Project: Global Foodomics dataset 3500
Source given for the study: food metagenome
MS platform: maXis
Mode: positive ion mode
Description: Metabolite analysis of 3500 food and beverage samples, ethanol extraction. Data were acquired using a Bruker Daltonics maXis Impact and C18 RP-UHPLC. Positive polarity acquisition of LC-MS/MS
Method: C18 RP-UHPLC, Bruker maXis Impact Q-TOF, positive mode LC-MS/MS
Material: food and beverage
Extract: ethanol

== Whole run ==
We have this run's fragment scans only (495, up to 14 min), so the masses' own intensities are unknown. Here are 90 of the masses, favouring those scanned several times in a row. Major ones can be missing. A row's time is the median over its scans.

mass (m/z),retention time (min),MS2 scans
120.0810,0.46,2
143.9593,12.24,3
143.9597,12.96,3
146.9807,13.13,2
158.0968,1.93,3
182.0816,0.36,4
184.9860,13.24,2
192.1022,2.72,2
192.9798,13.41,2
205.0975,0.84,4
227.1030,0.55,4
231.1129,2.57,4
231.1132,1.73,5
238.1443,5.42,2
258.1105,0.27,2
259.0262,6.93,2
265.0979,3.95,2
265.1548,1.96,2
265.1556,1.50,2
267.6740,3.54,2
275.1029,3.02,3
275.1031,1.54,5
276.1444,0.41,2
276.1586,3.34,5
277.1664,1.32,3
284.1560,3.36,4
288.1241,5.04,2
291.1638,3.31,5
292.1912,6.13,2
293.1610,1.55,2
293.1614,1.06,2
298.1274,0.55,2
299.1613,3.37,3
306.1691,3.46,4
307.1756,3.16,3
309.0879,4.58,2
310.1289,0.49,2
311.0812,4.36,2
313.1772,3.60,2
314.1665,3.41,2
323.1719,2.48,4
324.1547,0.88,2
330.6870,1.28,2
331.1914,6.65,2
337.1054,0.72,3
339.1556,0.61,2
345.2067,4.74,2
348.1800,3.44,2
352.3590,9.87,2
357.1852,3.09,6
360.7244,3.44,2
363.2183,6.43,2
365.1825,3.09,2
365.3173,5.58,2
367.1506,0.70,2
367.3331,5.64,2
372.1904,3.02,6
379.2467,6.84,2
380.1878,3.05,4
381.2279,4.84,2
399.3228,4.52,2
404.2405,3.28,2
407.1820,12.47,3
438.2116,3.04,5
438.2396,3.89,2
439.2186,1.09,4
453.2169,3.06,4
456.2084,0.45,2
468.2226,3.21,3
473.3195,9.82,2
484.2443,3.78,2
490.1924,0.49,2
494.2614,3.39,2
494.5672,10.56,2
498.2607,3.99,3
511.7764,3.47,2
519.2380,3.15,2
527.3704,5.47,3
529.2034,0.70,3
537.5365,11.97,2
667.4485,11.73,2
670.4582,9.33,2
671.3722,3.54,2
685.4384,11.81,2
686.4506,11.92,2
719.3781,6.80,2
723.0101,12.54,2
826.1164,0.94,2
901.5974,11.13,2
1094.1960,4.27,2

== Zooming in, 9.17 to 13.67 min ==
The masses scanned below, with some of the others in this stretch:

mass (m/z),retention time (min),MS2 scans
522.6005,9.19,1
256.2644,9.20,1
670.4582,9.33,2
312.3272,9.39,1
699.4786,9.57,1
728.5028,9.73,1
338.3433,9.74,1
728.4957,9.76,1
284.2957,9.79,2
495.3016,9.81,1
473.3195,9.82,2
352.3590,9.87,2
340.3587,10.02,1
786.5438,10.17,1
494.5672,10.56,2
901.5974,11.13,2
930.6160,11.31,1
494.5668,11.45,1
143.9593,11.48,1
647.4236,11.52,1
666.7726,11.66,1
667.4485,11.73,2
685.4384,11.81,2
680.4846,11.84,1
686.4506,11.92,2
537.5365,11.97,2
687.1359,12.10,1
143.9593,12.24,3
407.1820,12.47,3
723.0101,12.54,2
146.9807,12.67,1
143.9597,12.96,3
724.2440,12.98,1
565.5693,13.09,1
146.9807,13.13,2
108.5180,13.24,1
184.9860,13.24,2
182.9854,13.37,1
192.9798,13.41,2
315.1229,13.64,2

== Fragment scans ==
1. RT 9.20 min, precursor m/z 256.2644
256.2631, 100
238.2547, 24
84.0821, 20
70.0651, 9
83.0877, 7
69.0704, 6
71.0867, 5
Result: Likely formula C16H33NO ([M+H]+, ion C16H34NO+).

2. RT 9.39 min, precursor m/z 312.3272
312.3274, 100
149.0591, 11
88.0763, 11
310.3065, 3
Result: Ion formula C20H42NO+; adduct and structure open. This scan alone may not settle the call.

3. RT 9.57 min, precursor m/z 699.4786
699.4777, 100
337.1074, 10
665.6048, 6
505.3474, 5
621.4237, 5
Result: Best ion formula, uncertain: C39H70O8P+. What was isolated is the M+2 isotope of that ion.

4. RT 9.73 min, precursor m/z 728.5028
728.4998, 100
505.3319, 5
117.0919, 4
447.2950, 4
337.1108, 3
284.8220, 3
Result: Best ion formula, uncertain: C40H73NO8P+. What was isolated is the M+2 isotope of that ion.

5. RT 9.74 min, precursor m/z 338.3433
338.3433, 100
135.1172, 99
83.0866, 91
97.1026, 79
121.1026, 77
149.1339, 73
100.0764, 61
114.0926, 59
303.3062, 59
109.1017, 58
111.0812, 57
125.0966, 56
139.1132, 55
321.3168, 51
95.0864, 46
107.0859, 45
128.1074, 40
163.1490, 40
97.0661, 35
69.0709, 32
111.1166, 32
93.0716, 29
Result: Likely formula C22H43NO ([M+H]+, ion C22H44NO+). Class: Fatty Acyls.
Peaks: 338.3433 C22H44NO+ (precursor); 321.3168 C22H41O+ (loss of NH3); 303.3062 C22H39+ (loss of H2O + NH3); 163.1490 C12H19+; 135.1172 C10H15+; 128.1074 C7H14NO+; 125.0966 C8H13O+; 114.0926 C6H12NO+; 111.1166 C8H15+; 111.0812 C7H11O+; 109.1017 C8H13+; 107.0859 C8H11+; 100.0764 C5H10NO+; 95.0864 C7H11+; 83.0866 C6H11+; 69.0709 C5H9+

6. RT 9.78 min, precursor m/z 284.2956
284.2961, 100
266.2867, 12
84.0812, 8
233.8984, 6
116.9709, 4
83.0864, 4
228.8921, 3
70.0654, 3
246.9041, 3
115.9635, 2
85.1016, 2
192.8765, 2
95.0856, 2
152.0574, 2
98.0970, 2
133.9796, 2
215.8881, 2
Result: Best ion formula, uncertain: C18H38NO+.

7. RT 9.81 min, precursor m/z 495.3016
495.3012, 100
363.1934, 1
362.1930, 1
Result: Ion formula C29H45NaO3P+; adduct and structure open. This ion alone may not settle the call.

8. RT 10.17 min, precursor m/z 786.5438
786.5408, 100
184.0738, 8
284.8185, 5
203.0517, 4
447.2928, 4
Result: Likely formula C46H76NO7P ([M+H]+, ion C46H77NO7P+). Class: Glycerophospholipids.
Peaks: 786.5408 C46H77NO7P+ (precursor); 447.2928 C26H42NO3P+•; 184.0738 C5H15NO4P+
Ranked candidates for C46H76NO7P [M+H]+: C[N+](C)(C)CCOP(=O)([O-])OCC(COC(=O)CCCCCC1CC2C1C1C3C4CCC4C3C21)OCCCCCCCCC1CCC2C(C1)C1C3CCC3C21 (0.07); C[N+](C)(C)CCOP(=O)([O-])OCC(COC(=O)CCCCCC1CCC2C(C1)C1C3CCC3C21)OCCCCCCCCC1CCC2C(C1)C1C3C=CC3C21 (in silico) (0.05); not listed (0.88)

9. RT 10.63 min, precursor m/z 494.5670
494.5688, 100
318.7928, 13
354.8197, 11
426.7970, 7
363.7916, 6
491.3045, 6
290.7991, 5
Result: Best ion formula, uncertain: C34H72N+. This scan alone may not settle the call.

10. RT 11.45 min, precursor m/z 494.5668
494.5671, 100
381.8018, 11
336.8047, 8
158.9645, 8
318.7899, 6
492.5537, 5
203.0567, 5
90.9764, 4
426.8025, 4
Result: Reads as inorganic or metal-containing ion.

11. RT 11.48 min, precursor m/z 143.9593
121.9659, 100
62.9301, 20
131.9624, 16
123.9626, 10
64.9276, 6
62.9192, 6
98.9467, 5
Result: Reads as inorganic or metal-containing ion.

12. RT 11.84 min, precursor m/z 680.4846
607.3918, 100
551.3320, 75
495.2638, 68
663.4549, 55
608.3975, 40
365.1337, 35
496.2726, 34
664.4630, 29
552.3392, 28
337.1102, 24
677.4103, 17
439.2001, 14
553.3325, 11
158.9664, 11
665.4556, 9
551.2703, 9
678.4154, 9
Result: [M+NH4]+ of C42H63O4P, probably Tris(2,4-di-tert-butylphenyl)phosphate, CC(C)(C)c1ccc(OP(=O)(Oc2ccc(C(C)(C)C)cc2C(C)(C)C)Oc2ccc(C(C)(C)C)cc2C(C)(C)C)c(C(C)(C)C)c1. Class: Organic phosphoric acids and derivatives.
Peaks: 664.4630 C42H65O4P+•; 663.4549 C42H64O4P+ (loss of NH3); 607.3918 C38H56O4P+ (loss of C4H11N); 553.3325 C33H48NO4P+•; 552.3392 C34H49O4P+•; 551.3320 C34H48O4P+ (loss of C8H19N)
Ranked candidates for C42H63O4P [M+NH4]+: Tris(2,4-di-tert-butylphenyl)phosphate, CC(C)(C)c1ccc(OP(=O)(Oc2ccc(C(C)(C)C)cc2C(C)(C)C)Oc2ccc(C(C)(C)C)cc2C(C)(C)C)c(C(C)(C)C)c1 (0.79); not listed (0.21)

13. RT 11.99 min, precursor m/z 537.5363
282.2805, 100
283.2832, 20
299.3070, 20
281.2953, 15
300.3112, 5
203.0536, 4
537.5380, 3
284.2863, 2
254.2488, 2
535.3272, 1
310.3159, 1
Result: Tentatively N-[2-(hexadecanoylamino)ethyl]hexadecanamide, CCCCCCCCCCCCCCCC(=O)NCCNC(=O)CCCCCCCCCCCCCCC or a related isomer (C34H68N2O2, [M+H]+). Class: Fatty Acyls.
Peaks: 537.5380 C34H69N2O2+ (precursor); 299.3070 C18H39N2O+; 282.2805 C18H36NO+; 281.2953 C18H37N2+

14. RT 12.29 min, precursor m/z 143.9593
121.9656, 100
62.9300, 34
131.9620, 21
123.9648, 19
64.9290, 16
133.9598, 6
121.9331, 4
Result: Reads as inorganic or metal-containing ion.

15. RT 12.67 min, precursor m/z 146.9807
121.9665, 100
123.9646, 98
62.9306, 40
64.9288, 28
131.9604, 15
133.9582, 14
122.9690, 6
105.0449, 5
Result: Reads as inorganic or metal-containing ion.

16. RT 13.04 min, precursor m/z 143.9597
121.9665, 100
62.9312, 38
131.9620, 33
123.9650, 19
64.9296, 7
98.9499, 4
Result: Reads as inorganic or metal-containing ion.

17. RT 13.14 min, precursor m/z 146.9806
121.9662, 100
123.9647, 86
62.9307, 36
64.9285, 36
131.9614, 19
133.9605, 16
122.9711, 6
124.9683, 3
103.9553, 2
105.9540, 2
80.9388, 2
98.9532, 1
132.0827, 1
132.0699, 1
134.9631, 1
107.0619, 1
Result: Reads as inorganic or metal-containing ion.

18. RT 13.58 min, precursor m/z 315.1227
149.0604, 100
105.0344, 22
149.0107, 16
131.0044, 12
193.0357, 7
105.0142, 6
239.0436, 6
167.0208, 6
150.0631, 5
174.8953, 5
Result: Diethylene glycol dibenzoate, O=C(OCCOCCOC(=O)c1ccccc1)c1ccccc1 or a close isomer (C18H18O5, [M+H]+).
Peaks: 149.0604 C9H9O2+ (loss of C9H10O3); 105.0344 C7H5O+
Ranked candidates for C18H18O5 [M+H]+: Diethylene glycol dibenzoate, O=C(OCCOCCOC(=O)c1ccccc1)c1ccccc1 (0.41); not listed (0.59)

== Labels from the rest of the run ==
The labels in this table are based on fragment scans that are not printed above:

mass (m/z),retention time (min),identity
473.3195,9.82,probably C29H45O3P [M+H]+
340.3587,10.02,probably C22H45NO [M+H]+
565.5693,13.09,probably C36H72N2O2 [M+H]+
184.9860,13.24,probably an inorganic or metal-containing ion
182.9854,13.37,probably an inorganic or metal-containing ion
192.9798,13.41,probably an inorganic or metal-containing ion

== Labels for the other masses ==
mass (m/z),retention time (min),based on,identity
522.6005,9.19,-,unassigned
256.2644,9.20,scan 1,probably C16H33NO [M+H]+
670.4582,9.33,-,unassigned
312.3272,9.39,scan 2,probably C20H42NO+
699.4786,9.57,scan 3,perhaps an isotope peak of C39H70O8P+
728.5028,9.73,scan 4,perhaps an isotope peak of C40H73NO8P+
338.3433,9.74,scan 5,probably C22H43NO [M+H]+
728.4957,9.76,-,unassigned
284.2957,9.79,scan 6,tentatively C18H38NO+
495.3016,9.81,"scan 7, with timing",probably [M+Na]+ of the molecule that gives 473.3195 (C29H45O3P)
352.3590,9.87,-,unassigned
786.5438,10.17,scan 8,probably C46H76NO7P [M+H]+
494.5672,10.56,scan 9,tentatively C34H72N+
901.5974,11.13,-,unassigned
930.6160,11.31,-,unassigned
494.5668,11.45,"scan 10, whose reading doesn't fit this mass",unassigned
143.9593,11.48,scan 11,probably an inorganic or metal-containing ion
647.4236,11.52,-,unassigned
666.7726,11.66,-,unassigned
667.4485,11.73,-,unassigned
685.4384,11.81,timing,"probably [M+Na]+ of the molecule that gives 680.4846 (likely Tris(2,4-di-tert-butylphenyl)phosphate), usually a lab contaminant"
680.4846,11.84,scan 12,"likely Tris(2,4-di-tert-butylphenyl)phosphate, C42H63O4P [M+NH4]+, usually a lab contaminant"
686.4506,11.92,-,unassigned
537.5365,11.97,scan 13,"tentatively N-[2-(hexadecanoylamino)ethyl]hexadecanamide or an isomer, C34H68N2O2 [M+H]+, usually a lab contaminant"
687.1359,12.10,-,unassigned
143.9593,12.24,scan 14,probably an inorganic or metal-containing ion
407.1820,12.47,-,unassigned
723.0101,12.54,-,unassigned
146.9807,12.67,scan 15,probably an inorganic or metal-containing ion
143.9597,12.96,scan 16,probably an inorganic or metal-containing ion
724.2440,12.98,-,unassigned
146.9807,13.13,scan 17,probably an inorganic or metal-containing ion
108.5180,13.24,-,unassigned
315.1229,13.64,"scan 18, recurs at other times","Diethylene glycol dibenzoate or an isomer, C18H18O5 [M+H]+, usually a lab contaminant (perhaps background, or a peak's tail)"

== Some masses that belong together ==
- At 9.82 min, 2 masses probably come from one molecule, C29H45O3P: 473.3195 [M+H]+ and 495.3016 [M+Na]+.
- At 11.84 min, 2 masses probably come from one molecule, likely Tris(2,4-di-tert-butylphenyl)phosphate (C42H63O4P), usually a lab contaminant: 680.4846 [M+NH4]+ and 685.4384 [M+Na]+.